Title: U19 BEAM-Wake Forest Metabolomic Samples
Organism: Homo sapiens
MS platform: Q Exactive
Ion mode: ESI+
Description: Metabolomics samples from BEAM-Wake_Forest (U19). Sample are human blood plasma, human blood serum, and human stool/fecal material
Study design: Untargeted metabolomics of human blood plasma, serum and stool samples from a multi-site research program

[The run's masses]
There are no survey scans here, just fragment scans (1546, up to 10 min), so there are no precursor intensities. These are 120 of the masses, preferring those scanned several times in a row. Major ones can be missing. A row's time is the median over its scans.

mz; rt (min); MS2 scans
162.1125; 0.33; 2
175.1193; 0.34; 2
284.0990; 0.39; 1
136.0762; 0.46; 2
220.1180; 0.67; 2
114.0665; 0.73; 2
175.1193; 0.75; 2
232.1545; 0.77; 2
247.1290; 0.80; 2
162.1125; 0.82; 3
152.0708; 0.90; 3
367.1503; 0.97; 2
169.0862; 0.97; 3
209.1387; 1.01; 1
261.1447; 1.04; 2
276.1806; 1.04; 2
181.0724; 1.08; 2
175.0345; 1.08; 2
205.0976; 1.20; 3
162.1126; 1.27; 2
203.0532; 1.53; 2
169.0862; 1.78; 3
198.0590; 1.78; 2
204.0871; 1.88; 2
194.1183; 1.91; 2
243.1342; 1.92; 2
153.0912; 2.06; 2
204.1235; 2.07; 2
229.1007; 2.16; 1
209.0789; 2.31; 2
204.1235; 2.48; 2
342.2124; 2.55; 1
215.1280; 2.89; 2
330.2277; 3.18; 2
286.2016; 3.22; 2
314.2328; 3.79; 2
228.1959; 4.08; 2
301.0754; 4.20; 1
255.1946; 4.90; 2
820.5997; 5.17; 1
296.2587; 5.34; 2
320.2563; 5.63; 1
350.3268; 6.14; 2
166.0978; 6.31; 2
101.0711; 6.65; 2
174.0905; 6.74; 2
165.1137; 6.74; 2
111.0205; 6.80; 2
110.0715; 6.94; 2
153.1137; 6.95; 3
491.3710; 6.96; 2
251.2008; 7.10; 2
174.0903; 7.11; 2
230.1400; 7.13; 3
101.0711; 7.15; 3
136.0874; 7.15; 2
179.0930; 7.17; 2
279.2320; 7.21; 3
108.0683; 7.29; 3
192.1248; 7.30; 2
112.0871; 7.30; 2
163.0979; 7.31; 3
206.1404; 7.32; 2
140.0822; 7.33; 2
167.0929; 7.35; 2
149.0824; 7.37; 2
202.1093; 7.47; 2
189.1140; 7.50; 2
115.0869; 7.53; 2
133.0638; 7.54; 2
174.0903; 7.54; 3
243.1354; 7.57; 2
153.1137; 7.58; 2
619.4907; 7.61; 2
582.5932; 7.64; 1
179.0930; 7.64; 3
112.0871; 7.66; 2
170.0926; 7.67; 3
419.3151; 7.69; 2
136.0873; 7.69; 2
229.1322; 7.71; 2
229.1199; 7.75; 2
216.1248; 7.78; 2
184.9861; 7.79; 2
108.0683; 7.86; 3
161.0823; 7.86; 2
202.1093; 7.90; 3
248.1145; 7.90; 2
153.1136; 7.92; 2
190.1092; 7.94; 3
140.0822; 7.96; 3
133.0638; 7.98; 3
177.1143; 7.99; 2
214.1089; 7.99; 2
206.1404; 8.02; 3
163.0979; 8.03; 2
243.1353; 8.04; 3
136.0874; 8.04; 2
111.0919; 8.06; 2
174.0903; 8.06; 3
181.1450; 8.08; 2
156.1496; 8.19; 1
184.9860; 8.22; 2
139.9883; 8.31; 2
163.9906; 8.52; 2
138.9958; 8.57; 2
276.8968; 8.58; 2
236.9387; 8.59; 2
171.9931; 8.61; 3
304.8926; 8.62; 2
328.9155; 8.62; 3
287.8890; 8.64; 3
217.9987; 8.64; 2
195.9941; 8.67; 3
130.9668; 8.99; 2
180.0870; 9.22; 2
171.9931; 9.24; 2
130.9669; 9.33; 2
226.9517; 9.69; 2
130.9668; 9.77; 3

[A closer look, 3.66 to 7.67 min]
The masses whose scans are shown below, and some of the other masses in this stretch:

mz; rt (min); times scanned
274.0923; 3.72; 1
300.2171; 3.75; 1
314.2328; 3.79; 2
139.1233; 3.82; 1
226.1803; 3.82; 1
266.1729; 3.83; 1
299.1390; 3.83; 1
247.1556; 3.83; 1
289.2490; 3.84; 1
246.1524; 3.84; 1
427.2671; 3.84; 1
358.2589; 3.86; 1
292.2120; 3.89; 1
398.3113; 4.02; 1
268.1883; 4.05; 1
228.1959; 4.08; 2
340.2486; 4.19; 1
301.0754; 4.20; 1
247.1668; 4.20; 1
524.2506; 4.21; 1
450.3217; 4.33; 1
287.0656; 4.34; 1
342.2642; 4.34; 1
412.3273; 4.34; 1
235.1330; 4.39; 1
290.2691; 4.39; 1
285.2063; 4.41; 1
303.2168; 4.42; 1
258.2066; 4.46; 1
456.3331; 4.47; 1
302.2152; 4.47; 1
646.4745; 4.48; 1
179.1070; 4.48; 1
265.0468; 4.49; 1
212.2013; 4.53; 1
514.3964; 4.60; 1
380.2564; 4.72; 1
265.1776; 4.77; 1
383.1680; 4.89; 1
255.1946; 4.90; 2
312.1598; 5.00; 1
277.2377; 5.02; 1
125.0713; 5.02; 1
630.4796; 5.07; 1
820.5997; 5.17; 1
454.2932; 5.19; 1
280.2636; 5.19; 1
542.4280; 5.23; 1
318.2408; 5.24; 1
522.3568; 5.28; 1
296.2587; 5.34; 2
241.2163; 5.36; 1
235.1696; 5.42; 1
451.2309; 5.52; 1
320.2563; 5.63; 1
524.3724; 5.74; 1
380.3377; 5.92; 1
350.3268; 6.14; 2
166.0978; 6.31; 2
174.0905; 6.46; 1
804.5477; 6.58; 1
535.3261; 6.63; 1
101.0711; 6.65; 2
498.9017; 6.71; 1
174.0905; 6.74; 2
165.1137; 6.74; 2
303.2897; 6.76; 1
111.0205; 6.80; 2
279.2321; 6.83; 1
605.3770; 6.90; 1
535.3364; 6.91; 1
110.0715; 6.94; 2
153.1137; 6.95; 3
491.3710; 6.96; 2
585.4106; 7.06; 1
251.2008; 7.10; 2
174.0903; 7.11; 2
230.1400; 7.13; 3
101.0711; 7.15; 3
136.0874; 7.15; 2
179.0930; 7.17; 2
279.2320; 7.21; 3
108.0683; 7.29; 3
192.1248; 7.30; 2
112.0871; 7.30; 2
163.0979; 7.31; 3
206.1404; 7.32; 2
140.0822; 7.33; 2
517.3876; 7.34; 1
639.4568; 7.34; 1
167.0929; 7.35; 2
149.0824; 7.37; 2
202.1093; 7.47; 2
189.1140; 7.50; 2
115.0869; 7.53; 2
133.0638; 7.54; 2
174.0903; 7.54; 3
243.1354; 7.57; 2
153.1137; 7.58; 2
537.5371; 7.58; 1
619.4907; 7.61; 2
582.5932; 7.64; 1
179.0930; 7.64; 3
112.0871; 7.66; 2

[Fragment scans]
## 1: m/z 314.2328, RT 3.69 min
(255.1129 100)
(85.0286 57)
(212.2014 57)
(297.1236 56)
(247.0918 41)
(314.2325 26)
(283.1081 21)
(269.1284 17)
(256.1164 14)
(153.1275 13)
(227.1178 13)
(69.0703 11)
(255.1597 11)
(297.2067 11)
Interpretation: Lipid: CAR 10:1 (C17H31NO4, [M+H]+). The chain is known only by its carbons and double bonds.
Peak formulas, by exact mass: m/z 69.0703 C5H9+ | m/z 85.0286 C4H5O2+ | m/z 153.1275 C10H17O+ | m/z 212.2014 C13H26NO+ | m/z 255.1597 C14H23O4+ | m/z 297.2067 C17H29O4+ | m/z 314.2325 C17H32NO4+ precursor

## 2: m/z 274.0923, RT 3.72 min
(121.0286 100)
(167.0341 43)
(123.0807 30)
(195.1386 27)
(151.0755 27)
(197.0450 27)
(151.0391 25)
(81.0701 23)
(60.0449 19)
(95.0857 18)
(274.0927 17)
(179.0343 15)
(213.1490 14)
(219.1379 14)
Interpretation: The ion is C11H16NO7+. Estimated probability 0.98.
Peak formulas, by exact mass: m/z 60.0449 C2H6NO+ | m/z 81.0701 C6H9+ | m/z 95.0857 C7H11+ | m/z 121.0286 C7H5O2+ | m/z 123.0807 C8H11O+ | m/z 151.0391 C8H7O3+ | m/z 151.0755 C9H11O2+ | m/z 167.0341 C8H7O4+ | m/z 179.0343 C9H7O4+ | m/z 197.0450 C9H9O5+ | m/z 274.0927 C11H16NO7+ precursor

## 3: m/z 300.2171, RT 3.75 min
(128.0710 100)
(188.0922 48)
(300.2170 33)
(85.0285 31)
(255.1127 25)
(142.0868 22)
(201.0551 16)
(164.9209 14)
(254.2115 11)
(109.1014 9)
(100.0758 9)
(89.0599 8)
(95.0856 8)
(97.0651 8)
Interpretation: C16H30NO4+; most likely C16H29NO4 as [M+H]+. No structure assigned. A better scan would help confirm this. Estimated probability 0.72.
Peak formulas, by exact mass: m/z 85.0285 C4H5O2+ | m/z 95.0856 C7H11+ | m/z 97.0651 C6H9O+ | m/z 100.0758 C5H10NO+ | m/z 109.1014 C8H13+ | m/z 128.0710 C6H10NO2+ | m/z 142.0868 C7H12NO2+ | m/z 188.0922 C8H14NO4+ | m/z 254.2115 C15H28NO2+ | m/z 300.2170 C16H30NO4+ precursor

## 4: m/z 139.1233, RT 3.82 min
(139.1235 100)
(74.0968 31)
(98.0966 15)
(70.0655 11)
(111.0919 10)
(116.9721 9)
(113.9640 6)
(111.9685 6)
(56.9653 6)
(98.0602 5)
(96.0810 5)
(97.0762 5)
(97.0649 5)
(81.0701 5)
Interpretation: Ion formula probably C8H15N2+. The call may need more than this one scan. Estimated probability 0.73.
Peak formulas, by exact mass: m/z 70.0655 C4H8N+ | m/z 74.0968 C4H12N+ | m/z 81.0701 C6H9+ | m/z 96.0810 C6H10N+ | m/z 97.0762 C5H9N2+ | m/z 98.0966 C6H12N+ | m/z 111.0919 C6H11N2+ | m/z 139.1235 C8H15N2+ precursor

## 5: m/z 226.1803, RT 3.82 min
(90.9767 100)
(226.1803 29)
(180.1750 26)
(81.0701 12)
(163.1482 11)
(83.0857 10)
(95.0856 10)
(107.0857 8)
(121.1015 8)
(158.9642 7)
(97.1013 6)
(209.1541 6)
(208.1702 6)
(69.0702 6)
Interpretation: Ion formula probably C13H24NO2+. Some main peaks are unassigned, so the spectrum may be mixed.

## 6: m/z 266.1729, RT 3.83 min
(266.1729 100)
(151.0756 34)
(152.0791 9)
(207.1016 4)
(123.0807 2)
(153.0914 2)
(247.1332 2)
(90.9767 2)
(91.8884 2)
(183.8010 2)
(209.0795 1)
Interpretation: The ion is C13H25NNaO3+. This ion alone may not settle the call.

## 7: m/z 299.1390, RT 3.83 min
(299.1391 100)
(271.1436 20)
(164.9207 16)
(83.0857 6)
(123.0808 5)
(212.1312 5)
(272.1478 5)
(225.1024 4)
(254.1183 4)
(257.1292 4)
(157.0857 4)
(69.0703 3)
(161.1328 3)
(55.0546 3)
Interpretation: C17H19N2O3+; most likely C17H18N2O3 as [M+H]+. No structure assigned. Estimated probability 0.80.
Peak formulas, by exact mass: m/z 55.0546 C4H7+ | m/z 69.0703 C5H9+ | m/z 83.0857 C6H11+ | m/z 123.0808 C8H11O+ | m/z 157.0857 C8H13O3+ | m/z 212.1312 C14H16N2+• | m/z 225.1024 C14H13N2O+ | m/z 254.1183 C16H16NO2+ | m/z 257.1292 C15H17N2O2+ | m/z 299.1391 C17H19N2O3+ precursor

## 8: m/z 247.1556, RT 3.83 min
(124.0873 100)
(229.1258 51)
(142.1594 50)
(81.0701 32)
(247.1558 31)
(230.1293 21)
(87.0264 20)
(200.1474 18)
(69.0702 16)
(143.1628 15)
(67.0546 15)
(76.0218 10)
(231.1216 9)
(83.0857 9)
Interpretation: The ion is C12H24NO2S+. Estimated probability 0.96. Class: Carboxylic acids and derivatives. What was isolated is the M+1 isotope of that ion.

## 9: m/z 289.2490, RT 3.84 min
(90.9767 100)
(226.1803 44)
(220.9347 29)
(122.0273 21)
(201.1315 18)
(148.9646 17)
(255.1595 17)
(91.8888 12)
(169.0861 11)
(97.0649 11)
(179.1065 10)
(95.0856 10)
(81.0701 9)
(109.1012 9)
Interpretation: Low-mass fragments fit 109.1012 C8H13+, 97.0649 C6H9O+, 95.0856 C7H11+, 81.0701 C6H9+. No confident formula. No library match.

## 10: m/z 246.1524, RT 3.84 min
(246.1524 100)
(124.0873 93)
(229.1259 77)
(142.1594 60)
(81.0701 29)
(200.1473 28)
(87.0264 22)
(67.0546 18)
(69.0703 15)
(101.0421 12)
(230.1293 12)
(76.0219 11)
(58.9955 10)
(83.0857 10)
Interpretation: The ion is C12H24NO2S+. Estimated probability 0.99. Class: Carboxylic acids and derivatives.
Peak formulas, by exact mass: m/z 58.9955 C2H3S+ | m/z 67.0546 C5H7+ | m/z 69.0703 C5H9+ | m/z 76.0219 C2H6NS+ | m/z 81.0701 C6H9+ | m/z 83.0857 C6H11+ | m/z 87.0264 C4H7S+ | m/z 101.0421 C5H9S+ | m/z 142.1594 C9H20N+ | m/z 200.1473 C11H22NS+ | m/z 229.1259 C12H21O2S+ | m/z 246.1524 C12H24NO2S+ precursor

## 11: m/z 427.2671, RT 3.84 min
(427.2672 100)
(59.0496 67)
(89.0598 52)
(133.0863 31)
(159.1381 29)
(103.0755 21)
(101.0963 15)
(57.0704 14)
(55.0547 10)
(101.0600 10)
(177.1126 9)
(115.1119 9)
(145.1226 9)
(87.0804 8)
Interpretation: C21H40NaO7+; most likely C21H40O7 as [M+Na]+. No structure assigned. This ion alone may not settle the call. Estimated probability 0.90.
Peak formulas, by exact mass: m/z 55.0547 C4H7+ | m/z 57.0704 C4H9+ | m/z 59.0496 C3H7O+ | m/z 87.0804 C5H11O+ | m/z 89.0598 C4H9O2+ | m/z 101.0600 C5H9O2+ | m/z 101.0963 C6H13O+ | m/z 103.0755 C5H11O2+ | m/z 115.1119 C7H15O+ | m/z 133.0863 C6H13O3+ | m/z 145.1226 C8H17O2+ | m/z 159.1381 C9H19O2+ | m/z 177.1126 C8H17O4+ | m/z 427.2672 C21H40NaO7+ precursor

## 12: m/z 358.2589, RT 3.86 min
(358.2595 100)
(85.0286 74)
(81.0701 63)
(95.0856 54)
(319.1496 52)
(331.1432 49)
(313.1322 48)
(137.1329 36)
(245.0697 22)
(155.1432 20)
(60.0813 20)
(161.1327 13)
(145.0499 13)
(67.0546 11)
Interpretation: [M+H]+ of CAR 12:1;O, C19H35NO5 (rule-based lipid annotation).
Peak formulas, by exact mass: m/z 60.0813 C3H10N+ | m/z 67.0546 C5H7+ | m/z 81.0701 C6H9+ | m/z 85.0286 C4H5O2+ | m/z 95.0856 C7H11+ | m/z 137.1329 C10H17+ | m/z 145.0499 C6H9O4+ | m/z 155.1432 C10H19O+ | m/z 161.1327 C12H17+ | m/z 358.2595 C19H36NO5+ precursor

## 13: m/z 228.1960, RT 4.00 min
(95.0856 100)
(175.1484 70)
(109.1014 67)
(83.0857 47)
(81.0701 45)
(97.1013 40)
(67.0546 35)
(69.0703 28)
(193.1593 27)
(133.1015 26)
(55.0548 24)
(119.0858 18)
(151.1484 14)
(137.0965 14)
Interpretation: The ion is C13H26NO2+. Estimated probability 1.00. Class: Fatty Acyls.
Peak formulas, by exact mass: m/z 55.0548 C4H7+ | m/z 67.0546 C5H7+ | m/z 69.0703 C5H9+ | m/z 81.0701 C6H9+ | m/z 83.0857 C6H11+ | m/z 95.0856 C7H11+ | m/z 97.1013 C7H13+ | m/z 109.1014 C8H13+ | m/z 119.0858 C9H11+ | m/z 133.1015 C10H13+ | m/z 151.1484 C11H19+ | m/z 175.1484 C13H19+ | m/z 193.1593 C13H21O+

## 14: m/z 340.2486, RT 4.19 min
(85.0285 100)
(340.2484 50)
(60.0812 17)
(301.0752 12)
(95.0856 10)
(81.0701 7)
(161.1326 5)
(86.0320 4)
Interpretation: Level 3: CAR 12:2 | C19H33NO4 | [M+H]+. The chain is known only by its carbons and double bonds.
Peak formulas, by exact mass: m/z 60.0812 C3H10N+ | m/z 81.0701 C6H9+ | m/z 85.0285 C4H5O2+ | m/z 95.0856 C7H11+ | m/z 161.1326 C12H17+ | m/z 340.2484 C19H34NO4+ precursor

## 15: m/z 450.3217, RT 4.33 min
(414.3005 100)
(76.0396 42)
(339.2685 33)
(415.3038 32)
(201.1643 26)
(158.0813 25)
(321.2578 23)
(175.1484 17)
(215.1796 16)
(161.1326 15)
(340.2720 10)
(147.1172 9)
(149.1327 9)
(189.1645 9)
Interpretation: [M+H]+, C26H43NO5, OC1CCC2(C)C(C1)CC(O)C1C2CCC2(C)C(C(C)CCC(=O)NCC(=O)O)CCC12, Glycoursodeoxycholic acid [level 2]. (Lipids and lipid-like molecules / Steroids and steroid derivatives).
Peak formulas, by exact mass: m/z 76.0396 C2H6NO2+ | m/z 147.1172 C11H15+ | m/z 149.1327 C11H17+ | m/z 158.0813 C7H12NO3+ | m/z 161.1326 C12H17+ | m/z 175.1484 C13H19+ | m/z 189.1645 C14H21+ | m/z 201.1643 C15H21+ | m/z 215.1796 C16H23+ | m/z 321.2578 C24H33+ | m/z 339.2685 C24H35O+ | m/z 414.3005 C26H40NO3+

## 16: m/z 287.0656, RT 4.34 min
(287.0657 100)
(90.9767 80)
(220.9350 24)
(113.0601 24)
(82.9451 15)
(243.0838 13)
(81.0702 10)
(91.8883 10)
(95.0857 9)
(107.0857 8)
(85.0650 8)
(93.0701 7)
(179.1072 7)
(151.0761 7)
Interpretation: Low-mass fragments fit 151.0761 C9H11O2+, 113.0601 C6H9O2+, 107.0857 C8H11+, 93.0701 C7H9+, 85.0650 C5H9O+, 81.0702 C6H9+. No confident formula. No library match.

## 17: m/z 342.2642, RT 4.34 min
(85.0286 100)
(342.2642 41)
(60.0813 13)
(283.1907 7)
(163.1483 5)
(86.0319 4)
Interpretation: acylcarnitine; CAR 12:1; C19H35NO4; [M+H]+. Double-bond position and branching are not determined.
Peak formulas, by exact mass: m/z 60.0813 C3H10N+ | m/z 85.0286 C4H5O2+ | m/z 163.1483 C12H19+ | m/z 283.1907 C16H27O4+ | m/z 342.2642 C19H36NO4+ precursor

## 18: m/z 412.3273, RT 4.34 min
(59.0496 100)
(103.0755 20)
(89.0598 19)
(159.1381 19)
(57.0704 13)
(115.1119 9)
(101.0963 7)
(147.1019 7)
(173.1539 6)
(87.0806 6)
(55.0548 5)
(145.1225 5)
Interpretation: C20H46NO7+; most likely C20H42O7 as [M+NH4]+. No structure assigned. Estimated probability 0.96. Class: Organooxygen compounds.
Peak formulas, by exact mass: m/z 55.0548 C4H7+ | m/z 57.0704 C4H9+ | m/z 59.0496 C3H7O+ | m/z 87.0806 C5H11O+ | m/z 89.0598 C4H9O2+ | m/z 101.0963 C6H13O+ | m/z 103.0755 C5H11O2+ | m/z 115.1119 C7H15O+ | m/z 145.1225 C8H17O2+ | m/z 147.1019 C7H15O3+ | m/z 159.1381 C9H19O2+ | m/z 173.1539 C10H21O2+

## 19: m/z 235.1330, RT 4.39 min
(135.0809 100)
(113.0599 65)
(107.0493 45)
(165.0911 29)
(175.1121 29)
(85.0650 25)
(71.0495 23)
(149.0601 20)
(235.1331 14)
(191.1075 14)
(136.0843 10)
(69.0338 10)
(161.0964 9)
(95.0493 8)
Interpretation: The ion is C14H19O3+. Estimated probability 1.00.
Peak formulas, by exact mass: m/z 69.0338 C4H5O+ | m/z 71.0495 C4H7O+ | m/z 85.0650 C5H9O+ | m/z 95.0493 C6H7O+ | m/z 107.0493 C7H7O+ | m/z 113.0599 C6H9O2+ | m/z 135.0809 C9H11O+ | m/z 149.0601 C9H9O2+ | m/z 161.0964 C11H13O+ | m/z 165.0911 C10H13O2+ | m/z 175.1121 C12H15O+ | m/z 191.1075 C12H15O2+ | m/z 235.1331 C14H19O3+ precursor

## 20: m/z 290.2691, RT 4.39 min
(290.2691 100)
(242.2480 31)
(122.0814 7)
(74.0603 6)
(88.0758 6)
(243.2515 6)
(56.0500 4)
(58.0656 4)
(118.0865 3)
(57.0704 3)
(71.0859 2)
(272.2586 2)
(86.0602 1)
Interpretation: The ion is C16H36NO3+. Estimated probability 0.99. Class: Organonitrogen compounds.
Peak formulas, by exact mass: m/z 56.0500 C3H6N+ | m/z 57.0704 C4H9+ | m/z 58.0656 C3H8N+ | m/z 71.0859 C5H11+ | m/z 74.0603 C3H8NO+ | m/z 86.0602 C4H8NO+ | m/z 88.0758 C4H10NO+ | m/z 118.0865 C5H12NO2+ | m/z 122.0814 C4H12NO3+ | m/z 242.2480 C15H32NO+ | m/z 272.2586 C16H34NO2+ | m/z 290.2691 C16H36NO3+ precursor

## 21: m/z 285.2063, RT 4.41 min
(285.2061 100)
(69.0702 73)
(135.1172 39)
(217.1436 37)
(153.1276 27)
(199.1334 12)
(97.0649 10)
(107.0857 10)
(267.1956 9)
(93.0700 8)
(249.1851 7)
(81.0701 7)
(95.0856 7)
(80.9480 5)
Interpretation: The ion is C16H29O4+. Estimated probability 0.99.
Peak formulas, by exact mass: m/z 69.0702 C5H9+ | m/z 81.0701 C6H9+ | m/z 93.0700 C7H9+ | m/z 95.0856 C7H11+ | m/z 97.0649 C6H9O+ | m/z 107.0857 C8H11+ | m/z 135.1172 C10H15+ | m/z 153.1276 C10H17O+ | m/z 199.1334 C11H19O3+ | m/z 217.1436 C11H21O4+ | m/z 249.1851 C16H25O2+ | m/z 267.1956 C16H27O3+ | m/z 285.2061 C16H29O4+ precursor

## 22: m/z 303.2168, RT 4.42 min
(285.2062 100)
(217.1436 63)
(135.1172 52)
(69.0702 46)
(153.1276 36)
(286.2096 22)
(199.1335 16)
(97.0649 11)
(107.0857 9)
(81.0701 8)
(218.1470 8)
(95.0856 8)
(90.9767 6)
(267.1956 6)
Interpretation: C16H31O5+; most likely C16H30O5 as [M+H]+. No structure assigned. Estimated probability 0.99.
Ranked candidates for C16H30O5 [M+H]+: CC(C)(CO)COC(=O)CCCCCCCCCC(=O)O (in silico): 18% | not listed: 82%
Peak formulas, by exact mass: m/z 69.0702 C5H9+ | m/z 81.0701 C6H9+ | m/z 95.0856 C7H11+ | m/z 97.0649 C6H9O+ | m/z 107.0857 C8H11+ | m/z 135.1172 C10H15+ | m/z 153.1276 C10H17O+ | m/z 199.1335 C11H19O3+ | m/z 217.1436 C11H21O4+ | m/z 267.1956 C16H27O3+ | m/z 285.2062 C16H29O4+

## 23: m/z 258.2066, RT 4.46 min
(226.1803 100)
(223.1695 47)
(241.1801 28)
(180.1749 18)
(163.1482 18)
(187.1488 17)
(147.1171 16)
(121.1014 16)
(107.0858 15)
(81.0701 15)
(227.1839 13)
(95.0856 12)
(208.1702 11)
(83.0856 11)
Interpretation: The ion is C14H28NO3+. Estimated probability 1.00.
Peak formulas, by exact mass: m/z 81.0701 C6H9+ | m/z 83.0856 C6H11+ | m/z 95.0856 C7H11+ | m/z 107.0858 C8H11+ | m/z 121.1014 C9H13+ | m/z 147.1171 C11H15+ | m/z 163.1482 C12H19+ | m/z 180.1749 C12H22N+ | m/z 187.1488 C14H19+ | m/z 208.1702 C13H22NO+ | m/z 223.1695 C14H23O2+ | m/z 226.1803 C13H24NO2+ | m/z 241.1801 C14H25O3+

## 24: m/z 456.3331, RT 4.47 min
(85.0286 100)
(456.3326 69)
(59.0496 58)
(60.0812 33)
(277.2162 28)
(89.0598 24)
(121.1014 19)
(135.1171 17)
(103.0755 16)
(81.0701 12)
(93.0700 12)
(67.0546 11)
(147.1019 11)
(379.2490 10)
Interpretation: Fragments are those of a acylcarnitine. Mass fits CAR 18:2;O2, C25H45NO6, as [M+H]+.
Peak formulas, by exact mass: m/z 59.0496 C3H7O+ | m/z 60.0812 C3H10N+ | m/z 67.0546 C5H7+ | m/z 81.0701 C6H9+ | m/z 85.0286 C4H5O2+ | m/z 93.0700 C7H9+ | m/z 103.0755 C5H11O2+ | m/z 121.1014 C9H13+ | m/z 135.1171 C10H15+ | m/z 147.1019 C7H15O3+ | m/z 277.2162 C18H29O2+ | m/z 379.2490 C22H35O5+ | m/z 456.3326 C25H46NO6+ precursor

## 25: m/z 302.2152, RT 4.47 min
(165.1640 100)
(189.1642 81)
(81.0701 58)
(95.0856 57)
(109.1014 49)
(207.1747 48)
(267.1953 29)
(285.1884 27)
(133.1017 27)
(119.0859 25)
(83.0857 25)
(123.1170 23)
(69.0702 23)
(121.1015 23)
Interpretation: Ion formula probably C16H32NO2S+. Estimated probability 0.81.
Peak formulas, by exact mass: m/z 69.0702 C5H9+ | m/z 81.0701 C6H9+ | m/z 83.0857 C6H11+ | m/z 95.0856 C7H11+ | m/z 109.1014 C8H13+ | m/z 119.0859 C9H11+ | m/z 121.1015 C9H13+ | m/z 123.1170 C9H15+ | m/z 133.1017 C10H13+ | m/z 165.1640 C12H21+ | m/z 189.1642 C14H21+ | m/z 207.1747 C14H23O+ | m/z 285.1884 C16H29O2S+

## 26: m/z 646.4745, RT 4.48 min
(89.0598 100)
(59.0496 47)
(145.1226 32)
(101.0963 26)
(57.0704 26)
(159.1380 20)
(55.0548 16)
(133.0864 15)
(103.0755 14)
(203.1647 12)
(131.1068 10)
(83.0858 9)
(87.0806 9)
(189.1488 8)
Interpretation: C31H68NO12+; most likely C31H64O12 as [M+NH4]+. No structure assigned. Estimated probability 1.00. Class: Organooxygen compounds.
Peak formulas, by exact mass: m/z 55.0548 C4H7+ | m/z 57.0704 C4H9+ | m/z 59.0496 C3H7O+ | m/z 83.0858 C6H11+ | m/z 87.0806 C5H11O+ | m/z 89.0598 C4H9O2+ | m/z 101.0963 C6H13O+ | m/z 103.0755 C5H11O2+ | m/z 131.1068 C7H15O2+ | m/z 133.0864 C6H13O3+ | m/z 145.1226 C8H17O2+ | m/z 159.1380 C9H19O2+ | m/z 189.1488 C10H21O3+ | m/z 203.1647 C11H23O3+

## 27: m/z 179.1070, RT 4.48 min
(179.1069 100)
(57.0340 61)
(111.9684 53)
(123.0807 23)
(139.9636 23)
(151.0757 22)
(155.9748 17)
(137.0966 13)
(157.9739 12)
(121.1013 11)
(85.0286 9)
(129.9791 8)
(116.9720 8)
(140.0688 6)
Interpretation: C11H15O2+; most likely C11H14O2 as [M+H]+. No structure assigned. Estimated probability 0.90.
Peak formulas, by exact mass: m/z 57.0340 C3H5O+ | m/z 85.0286 C4H5O2+ | m/z 121.1013 C9H13+ | m/z 123.0807 C8H11O+ | m/z 137.0966 C9H13O+ | m/z 151.0757 C9H11O2+ | m/z 179.1069 C11H15O2+ precursor

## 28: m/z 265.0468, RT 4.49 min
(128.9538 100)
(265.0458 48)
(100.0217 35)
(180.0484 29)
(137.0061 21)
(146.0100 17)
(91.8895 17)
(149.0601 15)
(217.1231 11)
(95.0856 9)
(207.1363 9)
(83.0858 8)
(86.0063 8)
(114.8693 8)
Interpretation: Low-mass fragments fit 95.0856 C7H11+, 83.0858 C6H11+. No confident formula. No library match.

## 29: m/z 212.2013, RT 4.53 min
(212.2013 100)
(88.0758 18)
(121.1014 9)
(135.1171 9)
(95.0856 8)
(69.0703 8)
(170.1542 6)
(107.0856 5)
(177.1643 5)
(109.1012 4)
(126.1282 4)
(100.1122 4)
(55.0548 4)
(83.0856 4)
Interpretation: The ion is C13H26NO+. Estimated probability 0.98.
Peak formulas, by exact mass: m/z 55.0548 C4H7+ | m/z 69.0703 C5H9+ | m/z 83.0856 C6H11+ | m/z 95.0856 C7H11+ | m/z 107.0856 C8H11+ | m/z 109.1012 C8H13+ | m/z 135.1171 C10H15+ | m/z 170.1542 C10H20NO+ | m/z 177.1643 C13H21+ | m/z 212.2013 C13H26NO+ precursor

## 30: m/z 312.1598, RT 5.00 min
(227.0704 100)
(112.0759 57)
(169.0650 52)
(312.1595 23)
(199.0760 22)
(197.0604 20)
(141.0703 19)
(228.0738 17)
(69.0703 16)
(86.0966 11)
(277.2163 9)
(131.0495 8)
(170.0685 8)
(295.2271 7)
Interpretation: [M+H]+ of C19H21NO3, probably Piperettine, O=C(C=CC=CC=Cc1ccc2c(c1)OCO2)N1CCCCC1. Estimated probability 0.72. Class: Benzodioxoles.
Ranked candidates for C19H21NO3 [M+H]+: Piperettine, O=C(C=CC=CC=Cc1ccc2c(c1)OCO2)N1CCCCC1: 72% | not listed: 28%
Peak formulas, by exact mass: m/z 69.0703 C5H9+ | m/z 86.0966 C5H12N+ | m/z 112.0759 C6H10NO+ | m/z 131.0495 C9H7O+ | m/z 141.0703 C11H9+ | m/z 169.0650 C12H9O+ | m/z 197.0604 C13H9O2+ | m/z 199.0760 C13H11O2+ | m/z 227.0704 C14H11O3+ | m/z 312.1595 C19H22NO3+ precursor

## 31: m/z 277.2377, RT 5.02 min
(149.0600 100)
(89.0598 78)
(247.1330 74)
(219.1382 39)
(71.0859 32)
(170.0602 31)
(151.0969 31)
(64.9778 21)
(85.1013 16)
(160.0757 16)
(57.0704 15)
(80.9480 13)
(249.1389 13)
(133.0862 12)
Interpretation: The ion is C15H33O4+.

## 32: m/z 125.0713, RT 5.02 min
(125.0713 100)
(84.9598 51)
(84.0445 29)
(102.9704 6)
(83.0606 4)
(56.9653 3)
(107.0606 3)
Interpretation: Ion formula probably C6H9N2O+.

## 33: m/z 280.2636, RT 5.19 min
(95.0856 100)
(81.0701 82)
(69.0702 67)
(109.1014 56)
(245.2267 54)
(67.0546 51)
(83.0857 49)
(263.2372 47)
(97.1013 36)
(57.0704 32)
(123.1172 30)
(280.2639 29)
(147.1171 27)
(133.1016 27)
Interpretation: The ion is C18H34NO+. Estimated probability 1.00. Class: Fatty Acyls.
Peak formulas, by exact mass: m/z 57.0704 C4H9+ | m/z 67.0546 C5H7+ | m/z 69.0702 C5H9+ | m/z 81.0701 C6H9+ | m/z 83.0857 C6H11+ | m/z 95.0856 C7H11+ | m/z 97.1013 C7H13+ | m/z 109.1014 C8H13+ | m/z 123.1172 C9H15+ | m/z 133.1016 C10H13+ | m/z 147.1171 C11H15+ | m/z 245.2267 C18H29+ | m/z 263.2372 C18H31O+ | m/z 280.2639 C18H34NO+ precursor

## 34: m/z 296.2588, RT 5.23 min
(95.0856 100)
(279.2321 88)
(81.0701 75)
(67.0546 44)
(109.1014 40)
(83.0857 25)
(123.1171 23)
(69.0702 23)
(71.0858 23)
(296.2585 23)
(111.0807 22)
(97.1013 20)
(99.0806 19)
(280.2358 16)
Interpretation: The ion is C18H34NO2+. Estimated probability 0.99.
Peak formulas, by exact mass: m/z 67.0546 C5H7+ | m/z 69.0702 C5H9+ | m/z 71.0858 C5H11+ | m/z 81.0701 C6H9+ | m/z 83.0857 C6H11+ | m/z 95.0856 C7H11+ | m/z 97.1013 C7H13+ | m/z 99.0806 C6H11O+ | m/z 109.1014 C8H13+ | m/z 111.0807 C7H11O+ | m/z 123.1171 C9H15+ | m/z 279.2321 C18H31O2+ | m/z 296.2585 C18H34NO2+ precursor

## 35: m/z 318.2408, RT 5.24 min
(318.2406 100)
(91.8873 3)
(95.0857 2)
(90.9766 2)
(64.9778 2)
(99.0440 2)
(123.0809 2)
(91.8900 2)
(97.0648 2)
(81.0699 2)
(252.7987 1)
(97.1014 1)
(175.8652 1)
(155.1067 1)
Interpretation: The ion is C18H33NNaO2+. This ion alone may not settle the call. Estimated probability 0.97.
Peak formulas, by exact mass: m/z 81.0699 C6H9+ | m/z 95.0857 C7H11+ | m/z 97.0648 C6H9O+ | m/z 97.1014 C7H13+ | m/z 99.0440 C5H7O2+ | m/z 123.0809 C8H11O+ | m/z 155.1067 C9H15O2+ | m/z 318.2406 C18H33NNaO2+ precursor

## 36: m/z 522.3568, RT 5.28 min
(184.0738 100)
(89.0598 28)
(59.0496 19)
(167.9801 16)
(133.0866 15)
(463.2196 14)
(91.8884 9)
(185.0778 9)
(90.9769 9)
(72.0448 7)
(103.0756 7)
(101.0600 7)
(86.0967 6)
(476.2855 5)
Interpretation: Ion formula probably C26H53NO7P+. Estimated probability 0.83. Class: Glycerophospholipids.
Peak formulas, by exact mass: m/z 59.0496 C3H7O+ | m/z 72.0448 C3H6NO+ | m/z 86.0967 C5H12N+ | m/z 101.0600 C5H9O2+ | m/z 103.0756 C5H11O2+ | m/z 184.0738 C5H15NO4P+

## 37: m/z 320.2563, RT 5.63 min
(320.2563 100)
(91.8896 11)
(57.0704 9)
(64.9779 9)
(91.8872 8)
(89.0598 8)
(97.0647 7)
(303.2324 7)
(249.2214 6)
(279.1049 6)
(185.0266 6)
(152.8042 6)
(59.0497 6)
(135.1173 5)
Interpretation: Ion formula probably C18H35NNaO2+. This ion alone may not settle the call.

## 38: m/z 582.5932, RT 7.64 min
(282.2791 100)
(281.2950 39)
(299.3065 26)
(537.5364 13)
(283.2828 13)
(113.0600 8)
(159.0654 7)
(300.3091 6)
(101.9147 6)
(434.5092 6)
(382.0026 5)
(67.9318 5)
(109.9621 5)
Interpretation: Tentatively N-[2-(hexadecanoylamino)ethyl]octadecanamide, CCCCCCCCCCCCCCCCCC(=O)NCCNC(=O)CCCCCCCCCCCCCCC or a related isomer (C36H72N2O2, [M+NH4]+). Estimated probability 0.70.
Peak formulas, by exact mass: m/z 113.0600 C6H9O2+ | m/z 281.2950 C18H37N2+ | m/z 282.2791 C18H36NO+ | m/z 299.3065 C18H39N2O+ | m/z 537.5364 C34H69N2O2+

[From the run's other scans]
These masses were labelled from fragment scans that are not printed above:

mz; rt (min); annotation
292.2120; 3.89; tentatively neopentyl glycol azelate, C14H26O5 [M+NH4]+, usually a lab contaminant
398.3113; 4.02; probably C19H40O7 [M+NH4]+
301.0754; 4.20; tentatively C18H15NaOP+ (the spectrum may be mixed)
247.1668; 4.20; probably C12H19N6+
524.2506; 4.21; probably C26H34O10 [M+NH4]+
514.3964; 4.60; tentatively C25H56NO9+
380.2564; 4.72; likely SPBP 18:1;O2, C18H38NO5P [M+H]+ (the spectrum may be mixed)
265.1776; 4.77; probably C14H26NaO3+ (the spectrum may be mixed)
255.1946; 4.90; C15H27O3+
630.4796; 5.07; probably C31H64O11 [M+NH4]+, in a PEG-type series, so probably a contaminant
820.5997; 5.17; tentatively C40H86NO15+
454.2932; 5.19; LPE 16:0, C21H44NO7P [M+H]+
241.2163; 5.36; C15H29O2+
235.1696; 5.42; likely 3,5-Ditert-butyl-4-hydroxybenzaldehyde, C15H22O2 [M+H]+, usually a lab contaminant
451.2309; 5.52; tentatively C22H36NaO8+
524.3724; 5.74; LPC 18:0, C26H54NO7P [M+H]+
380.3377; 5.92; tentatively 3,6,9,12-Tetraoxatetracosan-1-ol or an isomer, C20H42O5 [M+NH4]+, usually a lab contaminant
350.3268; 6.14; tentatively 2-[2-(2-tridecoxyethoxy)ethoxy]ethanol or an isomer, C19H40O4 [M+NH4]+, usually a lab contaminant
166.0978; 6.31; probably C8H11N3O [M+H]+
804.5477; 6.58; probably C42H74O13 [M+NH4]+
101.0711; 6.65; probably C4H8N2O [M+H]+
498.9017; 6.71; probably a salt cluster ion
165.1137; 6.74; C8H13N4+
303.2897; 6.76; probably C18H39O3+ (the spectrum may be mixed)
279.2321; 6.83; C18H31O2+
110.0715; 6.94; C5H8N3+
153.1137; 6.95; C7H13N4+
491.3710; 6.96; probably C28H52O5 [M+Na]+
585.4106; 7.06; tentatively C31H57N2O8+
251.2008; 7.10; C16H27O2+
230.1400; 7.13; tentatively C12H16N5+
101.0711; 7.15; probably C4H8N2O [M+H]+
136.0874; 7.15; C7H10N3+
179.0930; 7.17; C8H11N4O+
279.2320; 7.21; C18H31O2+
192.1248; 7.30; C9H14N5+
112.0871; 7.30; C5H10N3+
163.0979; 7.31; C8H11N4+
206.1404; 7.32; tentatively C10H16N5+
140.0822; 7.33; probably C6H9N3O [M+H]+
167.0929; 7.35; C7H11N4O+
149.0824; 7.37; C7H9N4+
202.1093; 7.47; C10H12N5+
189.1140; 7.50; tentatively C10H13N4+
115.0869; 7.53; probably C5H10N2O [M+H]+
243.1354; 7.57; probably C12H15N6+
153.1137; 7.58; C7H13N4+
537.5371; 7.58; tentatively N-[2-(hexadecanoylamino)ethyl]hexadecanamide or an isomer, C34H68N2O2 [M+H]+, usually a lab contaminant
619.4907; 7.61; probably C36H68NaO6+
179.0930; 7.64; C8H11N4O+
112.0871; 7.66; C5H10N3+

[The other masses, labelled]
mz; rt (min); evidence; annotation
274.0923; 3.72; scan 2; C11H16NO7+
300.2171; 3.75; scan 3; probably C16H29NO4 [M+H]+
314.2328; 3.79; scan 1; CAR 10:1, C17H31NO4 [M+H]+
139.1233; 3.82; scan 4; tentatively C8H15N2+
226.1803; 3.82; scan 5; tentatively C13H24NO2+ (the spectrum may be mixed)
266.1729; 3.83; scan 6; probably C13H25NNaO3+
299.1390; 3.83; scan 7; probably C17H18N2O3 [M+H]+
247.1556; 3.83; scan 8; perhaps an isotope peak of C12H24NO2S+
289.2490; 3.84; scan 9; not assigned
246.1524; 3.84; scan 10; C12H24NO2S+
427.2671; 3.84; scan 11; probably C21H40O7 [M+Na]+
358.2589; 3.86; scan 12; CAR 12:1;O, C19H35NO5 [M+H]+
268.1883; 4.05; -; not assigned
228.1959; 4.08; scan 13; C13H26NO2+
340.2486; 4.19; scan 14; CAR 12:2, C19H33NO4 [M+H]+
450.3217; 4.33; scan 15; putatively Glycoursodeoxycholic acid, C26H43NO5 [M+H]+
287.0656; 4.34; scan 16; not assigned
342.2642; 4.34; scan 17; CAR 12:1, C19H35NO4 [M+H]+
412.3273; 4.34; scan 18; probably C20H42O7 [M+NH4]+, in a PEG-type series, so probably a contaminant
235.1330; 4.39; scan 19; C14H19O3+
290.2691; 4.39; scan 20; C16H36NO3+
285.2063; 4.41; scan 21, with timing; probably [M+H-H2O]+ of the molecule that gives 303.2168 (C16H30O5)
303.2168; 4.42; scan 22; probably C16H30O5 [M+H]+
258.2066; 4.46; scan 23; C14H28NO3+
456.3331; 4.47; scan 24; CAR 18:2;O2, C25H45NO6 [M+H]+
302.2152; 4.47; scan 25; tentatively C16H32NO2S+
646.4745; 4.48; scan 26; probably C31H64O12 [M+NH4]+
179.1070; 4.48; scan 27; probably C11H14O2 [M+H]+
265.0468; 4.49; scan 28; not assigned
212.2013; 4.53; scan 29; C13H26NO+
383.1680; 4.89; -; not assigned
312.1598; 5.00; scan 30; likely Piperettine, C19H21NO3 [M+H]+
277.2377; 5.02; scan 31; probably C15H33O4+
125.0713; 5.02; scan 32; tentatively C6H9N2O+
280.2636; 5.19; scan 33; C18H34NO+
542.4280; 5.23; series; likely a PEG-type polymer or detergent, in a series 44.026 Da apart in neutral mass
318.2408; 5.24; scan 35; probably C18H33NNaO2+
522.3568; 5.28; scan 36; tentatively C26H53NO7P+
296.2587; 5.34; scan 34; C18H34NO2+
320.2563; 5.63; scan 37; tentatively C18H35NNaO2+
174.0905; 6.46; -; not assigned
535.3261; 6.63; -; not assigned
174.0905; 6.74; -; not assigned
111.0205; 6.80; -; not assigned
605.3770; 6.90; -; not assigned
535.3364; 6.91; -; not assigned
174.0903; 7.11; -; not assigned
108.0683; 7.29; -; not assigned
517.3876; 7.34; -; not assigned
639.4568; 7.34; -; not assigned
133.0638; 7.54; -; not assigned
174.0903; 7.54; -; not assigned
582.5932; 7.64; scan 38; tentatively N-[2-(hexadecanoylamino)ethyl]octadecanamide or an isomer, C36H72N2O2 [M+NH4]+, usually a lab contaminant

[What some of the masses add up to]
- At 4.42 min, 2 masses probably come from one molecule, C16H30O5: 303.2168 [M+H]+ and 285.2063 [M+H-H2O]+.